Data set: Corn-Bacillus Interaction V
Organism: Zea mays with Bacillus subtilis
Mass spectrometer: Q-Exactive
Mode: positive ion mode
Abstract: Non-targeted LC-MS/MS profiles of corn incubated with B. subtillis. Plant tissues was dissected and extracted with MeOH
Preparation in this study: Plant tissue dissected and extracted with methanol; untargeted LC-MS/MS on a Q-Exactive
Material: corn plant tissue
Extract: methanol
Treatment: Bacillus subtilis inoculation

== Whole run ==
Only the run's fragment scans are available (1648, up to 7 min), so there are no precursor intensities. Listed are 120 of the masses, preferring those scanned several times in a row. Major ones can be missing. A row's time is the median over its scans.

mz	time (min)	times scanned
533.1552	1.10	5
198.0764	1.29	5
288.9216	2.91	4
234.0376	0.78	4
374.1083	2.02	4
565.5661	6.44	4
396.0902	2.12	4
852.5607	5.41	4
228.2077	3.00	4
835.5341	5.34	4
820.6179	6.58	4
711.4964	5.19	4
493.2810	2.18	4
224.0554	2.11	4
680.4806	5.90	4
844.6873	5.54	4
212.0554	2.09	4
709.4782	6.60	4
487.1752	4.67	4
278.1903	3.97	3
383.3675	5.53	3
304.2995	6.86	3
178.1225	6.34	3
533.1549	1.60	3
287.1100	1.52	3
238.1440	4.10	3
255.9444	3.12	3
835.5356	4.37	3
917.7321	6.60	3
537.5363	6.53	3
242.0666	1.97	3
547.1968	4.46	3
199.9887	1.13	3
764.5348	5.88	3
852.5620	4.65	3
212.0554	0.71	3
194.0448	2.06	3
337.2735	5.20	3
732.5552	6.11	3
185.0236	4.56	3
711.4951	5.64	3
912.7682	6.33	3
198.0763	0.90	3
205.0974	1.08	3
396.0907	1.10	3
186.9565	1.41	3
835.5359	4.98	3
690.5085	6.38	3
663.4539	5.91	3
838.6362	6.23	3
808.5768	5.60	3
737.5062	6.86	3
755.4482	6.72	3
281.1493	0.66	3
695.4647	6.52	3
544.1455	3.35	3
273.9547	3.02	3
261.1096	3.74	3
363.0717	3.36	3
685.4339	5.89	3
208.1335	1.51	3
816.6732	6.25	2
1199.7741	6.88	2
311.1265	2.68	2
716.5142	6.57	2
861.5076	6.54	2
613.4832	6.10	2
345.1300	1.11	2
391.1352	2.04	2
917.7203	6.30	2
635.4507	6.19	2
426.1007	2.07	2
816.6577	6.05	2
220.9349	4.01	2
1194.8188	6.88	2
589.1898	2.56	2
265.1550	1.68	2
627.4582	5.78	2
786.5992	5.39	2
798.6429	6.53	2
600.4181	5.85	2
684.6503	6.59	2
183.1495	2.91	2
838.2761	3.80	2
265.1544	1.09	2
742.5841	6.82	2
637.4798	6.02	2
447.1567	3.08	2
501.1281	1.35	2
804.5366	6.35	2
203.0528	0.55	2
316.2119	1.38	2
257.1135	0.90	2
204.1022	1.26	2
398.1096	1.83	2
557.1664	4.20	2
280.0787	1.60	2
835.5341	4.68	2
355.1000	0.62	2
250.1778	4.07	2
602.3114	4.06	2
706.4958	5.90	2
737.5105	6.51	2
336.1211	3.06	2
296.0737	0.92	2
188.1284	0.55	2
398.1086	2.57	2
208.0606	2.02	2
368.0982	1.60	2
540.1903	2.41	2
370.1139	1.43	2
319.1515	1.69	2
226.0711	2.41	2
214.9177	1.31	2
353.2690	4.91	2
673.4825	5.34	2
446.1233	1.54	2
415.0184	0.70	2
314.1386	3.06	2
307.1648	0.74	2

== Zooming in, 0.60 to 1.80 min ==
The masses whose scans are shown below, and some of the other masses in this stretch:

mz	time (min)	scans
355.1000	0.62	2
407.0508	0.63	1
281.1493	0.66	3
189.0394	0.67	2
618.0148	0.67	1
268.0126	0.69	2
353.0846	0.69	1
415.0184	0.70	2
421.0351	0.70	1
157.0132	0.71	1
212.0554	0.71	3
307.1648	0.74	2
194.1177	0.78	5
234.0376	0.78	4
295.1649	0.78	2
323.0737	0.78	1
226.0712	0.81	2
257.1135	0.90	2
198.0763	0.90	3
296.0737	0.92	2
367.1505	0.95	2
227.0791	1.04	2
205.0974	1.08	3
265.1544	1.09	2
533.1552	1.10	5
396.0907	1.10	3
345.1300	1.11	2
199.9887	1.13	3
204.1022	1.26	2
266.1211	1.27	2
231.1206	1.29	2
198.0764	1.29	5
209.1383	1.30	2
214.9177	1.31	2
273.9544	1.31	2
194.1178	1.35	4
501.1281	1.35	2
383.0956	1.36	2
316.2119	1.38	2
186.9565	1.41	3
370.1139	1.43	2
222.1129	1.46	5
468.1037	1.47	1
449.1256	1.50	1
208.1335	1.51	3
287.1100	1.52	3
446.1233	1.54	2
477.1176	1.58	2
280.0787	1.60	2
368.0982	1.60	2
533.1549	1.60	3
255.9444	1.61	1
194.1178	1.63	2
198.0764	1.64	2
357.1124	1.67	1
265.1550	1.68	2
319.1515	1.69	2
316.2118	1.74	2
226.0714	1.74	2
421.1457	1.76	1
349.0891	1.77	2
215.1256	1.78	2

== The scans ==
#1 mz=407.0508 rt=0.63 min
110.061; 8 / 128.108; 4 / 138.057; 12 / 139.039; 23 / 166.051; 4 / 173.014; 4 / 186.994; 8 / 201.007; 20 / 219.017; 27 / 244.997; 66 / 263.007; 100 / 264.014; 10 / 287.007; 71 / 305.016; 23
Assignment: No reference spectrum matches. Ranked ion formulas (unconfirmed): C12H15N4O10S+, score 0.35. Precursor loses C6H10O5 to 244.997. Fragments with one fitting formula: 139.039 C7H7O3+.

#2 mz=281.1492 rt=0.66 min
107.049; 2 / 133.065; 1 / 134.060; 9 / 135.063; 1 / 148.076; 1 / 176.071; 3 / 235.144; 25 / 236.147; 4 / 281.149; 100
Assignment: Ion formula probably C14H21N2O4+.
Ranked candidates for C14H20N2O4 [M+H]+:
  CCC(C)C(N=Cc1c(CO)cnc(C)c1O)C(=O)O: 0.17
  Val-Tyr, CC(C)C(N)C(=O)NC(Cc1ccc(O)cc1)C(=O)O: 0.03
  other: 0.80
Annotated peaks:
  107.049 C7H7O+
  133.065 C9H9O+
  134.060 C8H8NO+
  148.076 C9H10NO+
  176.071 C10H10NO2+
  235.144 C13H19N2O2+ (loss of CH2O2)
  281.149 C14H21N2O4+ precursor

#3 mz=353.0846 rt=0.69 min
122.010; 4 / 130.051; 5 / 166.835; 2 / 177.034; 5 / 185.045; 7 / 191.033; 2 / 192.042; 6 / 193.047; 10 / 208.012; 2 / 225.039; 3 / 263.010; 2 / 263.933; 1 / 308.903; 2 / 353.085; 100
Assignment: Ion formula probably C14H18NaO9+.
Annotated peaks:
  185.045 C8H9O5+
  192.042 C10H8O4+•
  193.047 C8H10NaO4+
  225.039 C10H9O6+
  353.085 C14H18NaO9+ precursor

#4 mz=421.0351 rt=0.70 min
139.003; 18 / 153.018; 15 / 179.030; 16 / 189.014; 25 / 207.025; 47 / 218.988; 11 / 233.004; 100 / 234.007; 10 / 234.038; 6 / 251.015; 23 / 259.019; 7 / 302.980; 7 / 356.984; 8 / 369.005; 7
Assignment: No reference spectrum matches. Ranked ion formulas (unconfirmed): C12H18N2NaO9S2+, score 0.08.

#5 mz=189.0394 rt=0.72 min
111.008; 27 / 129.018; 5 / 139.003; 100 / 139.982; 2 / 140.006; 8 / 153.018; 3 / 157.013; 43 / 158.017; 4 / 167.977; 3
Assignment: Likely formula C7H8O6 ([M+H]+, ion C7H9O6+).
Ranked candidates for C7H8O6 [M+H]+:
  2-(2-methoxy-2-oxoethylidene)butanedioic acid, COC(=O)C=C(CC(=O)O)C(=O)O: 0.26
  3-(methoxycarbonyl)pent-2-enedioic acid, COC(=O)C(=CC(=O)O)CC(=O)O: 0.13
  other: 0.61
Annotated peaks:
  111.008 C5H3O3+ (loss of C2H6O3)
  129.018 C5H5O4+ (loss of C2H4O2)
  157.013 C6H5O5+ (loss of CH4O)

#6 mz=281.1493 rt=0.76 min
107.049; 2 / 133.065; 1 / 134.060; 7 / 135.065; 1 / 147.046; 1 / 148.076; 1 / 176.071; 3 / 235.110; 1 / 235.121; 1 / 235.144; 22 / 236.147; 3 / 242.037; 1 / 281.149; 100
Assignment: Ion formula probably C14H21N2O4+.
Ranked candidates for C14H20N2O4 [M+H]+:
  CCC(C)C(N=Cc1c(CO)cnc(C)c1O)C(=O)O: 0.17
  Val-Tyr, CC(C)C(N)C(=O)NC(Cc1ccc(O)cc1)C(=O)O: 0.03
  other: 0.80
Annotated peaks:
  107.049 C7H7O+
  133.065 C9H9O+
  134.060 C8H8NO+
  148.076 C9H10NO+
  176.071 C10H10NO2+
  235.144 C13H19N2O2+ (loss of CH2O2)
  281.149 C14H21N2O4+ precursor

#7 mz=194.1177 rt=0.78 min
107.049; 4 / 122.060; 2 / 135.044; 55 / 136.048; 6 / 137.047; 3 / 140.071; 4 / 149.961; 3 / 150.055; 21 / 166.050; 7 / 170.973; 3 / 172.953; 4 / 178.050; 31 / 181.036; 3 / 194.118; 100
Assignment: Ion formula C11H16NO2+; adduct and structure open.
Annotated peaks:
  107.049 C7H7O+ (loss of C4H9NO)
  122.060 C7H8NO+ (loss of C4H8O)
  135.044 C8H7O2+ (loss of C3H9N)
  140.071 C7H10NO2+ (loss of C4H6)
  150.055 C8H8NO2+ (loss of C3H8)
  194.118 C11H16NO2+ precursor

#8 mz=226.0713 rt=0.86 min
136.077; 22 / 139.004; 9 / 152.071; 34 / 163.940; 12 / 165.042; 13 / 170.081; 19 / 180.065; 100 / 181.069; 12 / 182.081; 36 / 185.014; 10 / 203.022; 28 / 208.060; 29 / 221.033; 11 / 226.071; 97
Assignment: Likely formula C10H11NO5 ([M+H]+, ion C10H12NO5+).
Annotated peaks:
  152.071 C8H10NO2+ (loss of C2H2O3)
  165.042 C8H7NO3+•
  170.081 C8H12NO3+ (loss of C2O2)
  180.065 C9H10NO3+ (loss of CH2O2)
  182.081 C9H12NO3+ (loss of CO2)
  208.060 C10H10NO4+ (loss of H2O)
  226.071 C10H12NO5+ precursor

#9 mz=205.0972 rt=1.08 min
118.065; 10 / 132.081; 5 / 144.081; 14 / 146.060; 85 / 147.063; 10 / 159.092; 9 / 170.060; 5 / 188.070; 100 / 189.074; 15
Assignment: Neutral formula C11H12N2O2 ([M+H]+); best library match Tryptophan, SMILES c1ccc2c(CC(N)C(=O)O)c[nH]c2c1. The spectrum does not separate it from O=C(O)CNCc1c[nH]c2ccccc12.
Annotated peaks:
  118.065 C8H8N+ (loss of C3H5NO2)
  132.081 C9H10N+ (loss of C2H3NO2)
  144.081 C10H10N+ (loss of CH3NO2)
  146.060 C9H8NO+ (loss of C2H5NO)
  159.092 C10H11N2+ (loss of CH2O2)
  170.060 C11H8NO+ (loss of H2O + NH3)
  188.070 C11H10NO2+ (loss of NH3)

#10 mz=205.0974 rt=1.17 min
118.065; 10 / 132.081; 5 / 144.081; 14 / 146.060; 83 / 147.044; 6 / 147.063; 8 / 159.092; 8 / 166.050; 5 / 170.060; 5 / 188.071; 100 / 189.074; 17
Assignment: Level 2: Tryptophan | C11H12N2O2 | [M+H]+ | c12ccccc1c(CC(N)C(=O)O)c[nH]2 Ambiguous: O=C(O)CNCc1c[nH]c2ccccc12 fits too.
Annotated peaks:
  118.065 C8H8N+ (loss of C3H5NO2)
  132.081 C9H10N+ (loss of C2H3NO2)
  144.081 C10H10N+ (loss of CH3NO2)
  146.060 C9H8NO+ (loss of C2H5NO)
  159.092 C10H11N2+ (loss of CH2O2)
  170.060 C11H8NO+ (loss of H2O + NH3)
  188.071 C11H10NO2+ (loss of NH3)

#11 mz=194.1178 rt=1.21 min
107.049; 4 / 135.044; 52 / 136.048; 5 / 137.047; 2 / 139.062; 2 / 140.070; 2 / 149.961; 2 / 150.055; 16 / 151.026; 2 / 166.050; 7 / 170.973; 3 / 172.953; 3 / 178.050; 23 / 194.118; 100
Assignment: Ion formula C11H16NO2+; adduct and structure open.
Annotated peaks:
  107.049 C7H7O+ (loss of C4H9NO)
  135.044 C8H7O2+ (loss of C3H9N)
  140.070 C7H10NO2+ (loss of C4H6)
  150.055 C8H8NO2+ (loss of C3H8)
  194.118 C11H16NO2+ precursor

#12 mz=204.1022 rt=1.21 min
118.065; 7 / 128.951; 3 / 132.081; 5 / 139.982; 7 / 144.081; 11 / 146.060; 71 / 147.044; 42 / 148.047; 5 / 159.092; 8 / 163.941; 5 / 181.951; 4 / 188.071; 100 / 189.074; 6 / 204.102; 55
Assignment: Ion formula probably C12H14NO2+.
Annotated peaks:
  118.065 C8H8N+ (loss of C4H6O2)
  132.081 C9H10N+ (loss of C3H4O2)
  144.081 C10H10N+ (loss of C2H4O2)
  146.060 C9H8NO+ (loss of C3H6O)
  147.044 C9H7O2+ (loss of C3H7N)
  188.071 C11H10NO2+ (loss of CH4)
  204.102 C12H14NO2+ precursor

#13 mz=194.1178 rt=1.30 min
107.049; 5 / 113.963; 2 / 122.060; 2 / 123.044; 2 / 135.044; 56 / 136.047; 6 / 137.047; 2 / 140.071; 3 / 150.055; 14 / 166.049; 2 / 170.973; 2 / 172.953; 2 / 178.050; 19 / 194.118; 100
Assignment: Ion formula C11H16NO2+; adduct and structure open.
Annotated peaks:
  107.049 C7H7O+ (loss of C4H9NO)
  135.044 C8H7O2+ (loss of C3H9N)
  140.071 C7H10NO2+ (loss of C4H6)
  150.055 C8H8NO2+ (loss of C3H8)
  194.118 C11H16NO2+ precursor

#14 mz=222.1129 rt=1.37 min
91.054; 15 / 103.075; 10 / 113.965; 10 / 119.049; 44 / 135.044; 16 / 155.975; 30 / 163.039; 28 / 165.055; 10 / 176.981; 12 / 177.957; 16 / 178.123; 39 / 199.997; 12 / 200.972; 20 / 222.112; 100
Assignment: Ion formula C12H16NO3+; adduct and structure open.
Annotated peaks:
  91.054 C7H7+
  103.075 C5H11O2+
  119.049 C8H7O+
  135.044 C8H7O2+ (loss of C4H9NO)
  163.039 C9H7O3+ (loss of C3H9N)
  165.055 C9H9O3+ (loss of C3H7N)
  178.123 C11H16NO+ (loss of CO2)
  222.112 C12H16NO3+ precursor

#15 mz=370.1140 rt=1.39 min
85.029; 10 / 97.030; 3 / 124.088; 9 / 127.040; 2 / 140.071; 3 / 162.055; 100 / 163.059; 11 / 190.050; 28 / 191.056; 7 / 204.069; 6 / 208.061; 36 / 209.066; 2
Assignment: Likely formula C16H19NO9 ([M+H]+, ion C16H20NO9+). Likely class: Indoles and derivatives.
Ranked candidates for C16H19NO9 [M+H]+:
  7-hydroxy-2-oxindole-3-acetic acid beta-glucoside, O=C(O)CC1C(=O)Nc2c(OC3OC(CO)C(O)C(O)C3O)cccc21: 0.15
  other: 0.85
Annotated peaks:
  85.029 C4H5O2+
  162.055 C9H8NO2+
  190.050 C10H8NO3+
  208.061 C10H10NO4+

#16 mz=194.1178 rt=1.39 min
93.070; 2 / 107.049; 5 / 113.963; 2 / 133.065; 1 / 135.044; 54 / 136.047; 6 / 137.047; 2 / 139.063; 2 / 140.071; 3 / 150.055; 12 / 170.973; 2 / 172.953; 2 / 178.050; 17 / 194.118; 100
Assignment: Ion formula C11H16NO2+; adduct and structure open.
Annotated peaks:
  107.049 C7H7O+ (loss of C4H9NO)
  135.044 C8H7O2+ (loss of C3H9N)
  140.071 C7H10NO2+ (loss of C4H6)
  150.055 C8H8NO2+ (loss of C3H8)
  194.118 C11H16NO2+ precursor

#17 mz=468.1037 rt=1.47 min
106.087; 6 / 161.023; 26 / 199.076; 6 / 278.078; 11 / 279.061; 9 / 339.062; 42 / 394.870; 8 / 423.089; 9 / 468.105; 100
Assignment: Ion formula probably C17H23N3NaO9S+.
Annotated peaks:
  106.087 C4H12NO2+
  161.023 C9H5O3+
  339.062 C12H16N2NaO6S+
  468.105 C17H23N3NaO9S+ precursor

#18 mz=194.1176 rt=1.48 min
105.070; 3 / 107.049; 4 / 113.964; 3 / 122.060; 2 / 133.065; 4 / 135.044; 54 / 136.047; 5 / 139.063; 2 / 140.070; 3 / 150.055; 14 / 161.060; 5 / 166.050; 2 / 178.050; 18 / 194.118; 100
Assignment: Ion formula C11H16NO2+; adduct and structure open.
Annotated peaks:
  105.070 C8H9+ (loss of C3H7NO2)
  107.049 C7H7O+ (loss of C4H9NO)
  133.065 C9H9O+ (loss of C2H7NO)
  135.044 C8H7O2+ (loss of C3H9N)
  140.070 C7H10NO2+ (loss of C4H6)
  150.055 C8H8NO2+ (loss of C3H8)
  194.118 C11H16NO2+ precursor

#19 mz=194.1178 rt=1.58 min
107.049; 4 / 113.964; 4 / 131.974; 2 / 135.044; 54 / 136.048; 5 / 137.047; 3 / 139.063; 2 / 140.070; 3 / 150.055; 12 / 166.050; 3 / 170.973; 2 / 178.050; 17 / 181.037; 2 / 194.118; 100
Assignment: Ion formula C11H16NO2+; adduct and structure open.
Annotated peaks:
  107.049 C7H7O+ (loss of C4H9NO)
  135.044 C8H7O2+ (loss of C3H9N)
  140.070 C7H10NO2+ (loss of C4H6)
  150.055 C8H8NO2+ (loss of C3H8)
  194.118 C11H16NO2+ precursor

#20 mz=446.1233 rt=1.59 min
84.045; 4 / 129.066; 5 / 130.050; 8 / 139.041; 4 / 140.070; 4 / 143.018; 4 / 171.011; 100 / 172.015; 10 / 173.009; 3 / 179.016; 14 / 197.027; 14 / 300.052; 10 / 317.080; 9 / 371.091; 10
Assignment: Likely formula C17H23N3O9S ([M+H]+, ion C17H24N3O9S+). Likely class: Carboxylic acids and derivatives.
Ranked candidates for C17H23N3O9S [M+H]+:
  COc1cc(O)cc(SCC(NC(=O)CCC(N)C(=O)O)C(=O)NCC(=O)O)c1O: 0.07
  Cc1c(O)cc(O)c(O)c1SCC(NC(=O)CCC(N)C(=O)O)C(=O)NCC(=O)O (in silico): 0.04
  Cc1cc(O)c(O)c(O)c1SCC(NC(=O)CCC(N)C(=O)O)C(=O)NCC(=O)O (in silico): 0.04
  Cc1c(SCC(NC(=O)CCC(N)C(=O)O)C(=O)NCC(=O)O)cc(O)c(O)c1O (in silico): 0.03
  other: 0.82
Annotated peaks:
  84.045 C4H6NO+
  129.066 C5H9N2O2+
  130.050 C5H8NO3+
  171.011 C7H7O3S+
  179.016 C9H7O2S+
  197.027 C9H9O3S+
  300.052 C12H14NO6S+
  317.080 C12H17N2O6S+
  371.091 C15H19N2O7S+ (loss of C2H5NO2)

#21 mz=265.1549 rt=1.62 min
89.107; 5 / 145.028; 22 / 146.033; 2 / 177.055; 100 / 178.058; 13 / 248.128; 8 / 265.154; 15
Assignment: Ion formula C14H21N2O3+; adduct and structure open. Likely class: Cinnamic acids and derivatives.
Annotated peaks:
  89.107 C4H13N2+
  145.028 C9H5O2+
  177.055 C10H9O3+ (loss of C4H12N2)
  248.128 C14H18NO3+ (loss of NH3)
  265.154 C14H21N2O3+ precursor

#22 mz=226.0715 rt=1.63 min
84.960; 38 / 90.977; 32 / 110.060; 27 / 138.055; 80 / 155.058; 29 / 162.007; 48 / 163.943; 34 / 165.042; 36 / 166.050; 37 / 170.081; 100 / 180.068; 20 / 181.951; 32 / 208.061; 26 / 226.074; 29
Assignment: Likely formula C10H11NO5 ([M+H]+, ion C10H12NO5+).
Annotated peaks:
  110.060 C6H8NO+
  138.055 C7H8NO2+ (loss of C3H4O3)
  155.058 C7H9NO3+•
  165.042 C8H7NO3+•
  166.050 C8H8NO3+ (loss of C2H4O2)
  170.081 C8H12NO3+ (loss of C2O2)
  208.061 C10H10NO4+ (loss of H2O)

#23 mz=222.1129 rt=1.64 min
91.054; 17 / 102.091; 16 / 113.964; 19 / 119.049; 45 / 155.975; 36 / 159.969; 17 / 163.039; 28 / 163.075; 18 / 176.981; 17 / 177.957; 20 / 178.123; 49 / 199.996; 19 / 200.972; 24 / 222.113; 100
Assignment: Ion formula C12H16NO3+; adduct and structure open.
Annotated peaks:
  91.054 C7H7+
  102.091 C5H12NO+
  119.049 C8H7O+
  163.039 C9H7O3+ (loss of C3H9N)
  163.075 C10H11O2+ (loss of C2H5NO)
  178.123 C11H16NO+ (loss of CO2)
  222.113 C12H16NO3+ precursor

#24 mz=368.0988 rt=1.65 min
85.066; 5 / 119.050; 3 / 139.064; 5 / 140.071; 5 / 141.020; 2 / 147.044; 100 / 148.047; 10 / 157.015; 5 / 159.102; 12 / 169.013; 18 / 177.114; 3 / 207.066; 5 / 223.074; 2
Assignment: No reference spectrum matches. No confident formula. Fragments with one fitting formula: 159.102 C8H15O3+, 140.071 C7H10NO2+.

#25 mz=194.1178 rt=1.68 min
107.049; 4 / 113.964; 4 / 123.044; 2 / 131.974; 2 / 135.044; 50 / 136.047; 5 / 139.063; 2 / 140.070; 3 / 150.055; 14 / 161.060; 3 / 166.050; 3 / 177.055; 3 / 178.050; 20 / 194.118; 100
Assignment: Ion formula C11H16NO2+; adduct and structure open.
Annotated peaks:
  107.049 C7H7O+ (loss of C4H9NO)
  123.044 C7H7O2+ (loss of C4H9N)
  135.044 C8H7O2+ (loss of C3H9N)
  140.070 C7H10NO2+ (loss of C4H6)
  150.055 C8H8NO2+ (loss of C3H8)
  194.118 C11H16NO2+ precursor

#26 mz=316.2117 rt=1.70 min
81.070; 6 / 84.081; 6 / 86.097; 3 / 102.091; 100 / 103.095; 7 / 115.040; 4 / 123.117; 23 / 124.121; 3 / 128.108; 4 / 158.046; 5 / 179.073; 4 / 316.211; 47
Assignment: Likely formula C16H29NO5 ([M+H]+, ion C16H30NO5+). Likely class: Fatty Acyls.
Ranked candidates for C16H29NO5 [M+H]+:
  COC(=O)CCC(=O)OCCN1C(C)(C)CC(O)CC1(C)C: 0.11
  CC1(C)CC(OC(=O)CCCC(=O)O)CC(C)(C)N1CCO (in silico): 0.03
  COC(=O)CCC(=O)OC1CC(C)(C)N(CCO)C(C)(C)C1 (in silico): 0.03
  other: 0.83
Annotated peaks:
  81.070 C6H9+
  84.081 C5H10N+
  102.091 C5H12NO+
  123.117 C9H15+
  316.211 C16H30NO5+ precursor

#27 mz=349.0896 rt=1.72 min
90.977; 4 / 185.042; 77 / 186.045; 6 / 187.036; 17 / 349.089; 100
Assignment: Likely formula C15H18O8 ([M+Na]+, ion C15H18NaO8+).
Ranked candidates for C15H18O8 [M+Na]+:
  O=C(C=Cc1ccccc1O)OC1OC(CO)C(O)C(O)C1O: 0.08
  O=C(O)C=Cc1ccccc1OC1OC(CO)C(O)C(O)C1O: 0.05
  O=C(O)C=Cc1ccc(OC2OC(CO)C(O)C(O)C2O)cc1: 0.05
  Coumaroyl Hexoside, O=C(C=Cc1ccc(O)cc1)OC1OC(CO)C(O)C(O)C1O: 0.05
  other: 0.77
Annotated peaks:
  185.042 C6H10NaO5+
  187.036 C9H8NaO3+
  349.089 C15H18NaO8+ precursor

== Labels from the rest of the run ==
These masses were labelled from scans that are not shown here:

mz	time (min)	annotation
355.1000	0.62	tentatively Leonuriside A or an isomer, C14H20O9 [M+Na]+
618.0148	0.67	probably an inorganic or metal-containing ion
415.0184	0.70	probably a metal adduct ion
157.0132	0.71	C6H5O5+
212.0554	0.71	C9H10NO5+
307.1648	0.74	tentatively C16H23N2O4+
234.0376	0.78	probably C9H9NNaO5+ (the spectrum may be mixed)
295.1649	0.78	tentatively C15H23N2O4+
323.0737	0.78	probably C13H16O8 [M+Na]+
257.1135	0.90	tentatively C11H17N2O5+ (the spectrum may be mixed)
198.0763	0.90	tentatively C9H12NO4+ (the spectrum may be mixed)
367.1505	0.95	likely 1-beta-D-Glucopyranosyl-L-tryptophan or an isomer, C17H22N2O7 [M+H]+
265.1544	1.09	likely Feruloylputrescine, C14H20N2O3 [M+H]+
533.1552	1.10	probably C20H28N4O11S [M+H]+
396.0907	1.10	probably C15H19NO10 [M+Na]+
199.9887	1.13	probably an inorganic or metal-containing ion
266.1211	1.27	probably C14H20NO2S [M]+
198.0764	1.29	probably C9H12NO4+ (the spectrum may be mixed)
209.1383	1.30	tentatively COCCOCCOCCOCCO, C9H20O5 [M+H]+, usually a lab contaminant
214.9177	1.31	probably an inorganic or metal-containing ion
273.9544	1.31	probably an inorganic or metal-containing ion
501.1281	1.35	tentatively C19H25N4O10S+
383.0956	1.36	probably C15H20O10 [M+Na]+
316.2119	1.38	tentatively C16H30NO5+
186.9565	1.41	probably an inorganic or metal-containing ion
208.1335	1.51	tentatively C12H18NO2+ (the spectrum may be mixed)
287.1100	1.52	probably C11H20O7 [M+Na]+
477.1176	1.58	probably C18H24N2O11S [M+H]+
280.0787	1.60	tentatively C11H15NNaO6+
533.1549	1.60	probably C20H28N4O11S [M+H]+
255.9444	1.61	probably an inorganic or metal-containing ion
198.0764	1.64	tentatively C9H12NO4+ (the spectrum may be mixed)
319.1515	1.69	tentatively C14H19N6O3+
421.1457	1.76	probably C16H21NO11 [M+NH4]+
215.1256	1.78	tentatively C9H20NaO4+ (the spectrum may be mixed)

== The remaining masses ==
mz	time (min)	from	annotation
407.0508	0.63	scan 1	unknown
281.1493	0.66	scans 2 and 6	tentatively C14H21N2O4+
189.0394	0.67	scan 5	probably C7H8O6 [M+H]+
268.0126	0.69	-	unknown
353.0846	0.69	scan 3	tentatively C14H18NaO9+
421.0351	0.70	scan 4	unknown
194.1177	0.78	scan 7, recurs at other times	C11H16NO2+ (perhaps background, or a peak's tail)
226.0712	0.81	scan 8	probably C10H11NO5 [M+H]+
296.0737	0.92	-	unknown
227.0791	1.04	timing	probably [M+Na]+ of the molecule that gives 205.0974 (putatively Tryptophan or an isomer)
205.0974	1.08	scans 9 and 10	putatively Tryptophan or an isomer, C11H12N2O2 [M+H]+
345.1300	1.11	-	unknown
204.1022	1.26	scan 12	tentatively C12H14NO2+
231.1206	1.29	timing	probably [M+Na]+ of the molecule that gives 209.1383 (tentatively COCCOCCOCCOCCO), usually a lab contaminant
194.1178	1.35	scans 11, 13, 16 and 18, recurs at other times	C11H16NO2+ (perhaps background, or a peak's tail)
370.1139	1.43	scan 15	probably C16H19NO9 [M+H]+
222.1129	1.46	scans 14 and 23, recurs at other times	C12H16NO3+ (perhaps background, or a peak's tail)
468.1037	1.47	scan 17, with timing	probably [M+Na]+ of the molecule that gives 446.1233 (C17H23N3O9S)
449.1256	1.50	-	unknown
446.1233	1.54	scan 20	probably C17H23N3O9S [M+H]+
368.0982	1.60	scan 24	unknown
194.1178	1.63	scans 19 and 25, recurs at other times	C11H16NO2+ (perhaps background, or a peak's tail)
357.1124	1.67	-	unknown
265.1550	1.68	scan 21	C14H21N2O3+
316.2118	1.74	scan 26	probably C16H29NO5 [M+H]+
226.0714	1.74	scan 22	probably C10H11NO5 [M+H]+
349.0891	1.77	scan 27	probably C15H18O8 [M+Na]+

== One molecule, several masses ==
- At 1.08 min, 2 masses probably come from one molecule, putatively Tryptophan or an isomer (C11H12N2O2): 205.0974 [M+H]+ and 227.0791 [M+Na]+.
- At 1.30 min, 2 masses probably come from one molecule, tentatively COCCOCCOCCOCCO (C9H20O5), usually a lab contaminant: 209.1383 [M+H]+ and 231.1206 [M+Na]+.
- At 1.54 min, 2 masses probably come from one molecule, C17H23N3O9S: 446.1233 [M+H]+ and 468.1037 [M+Na]+.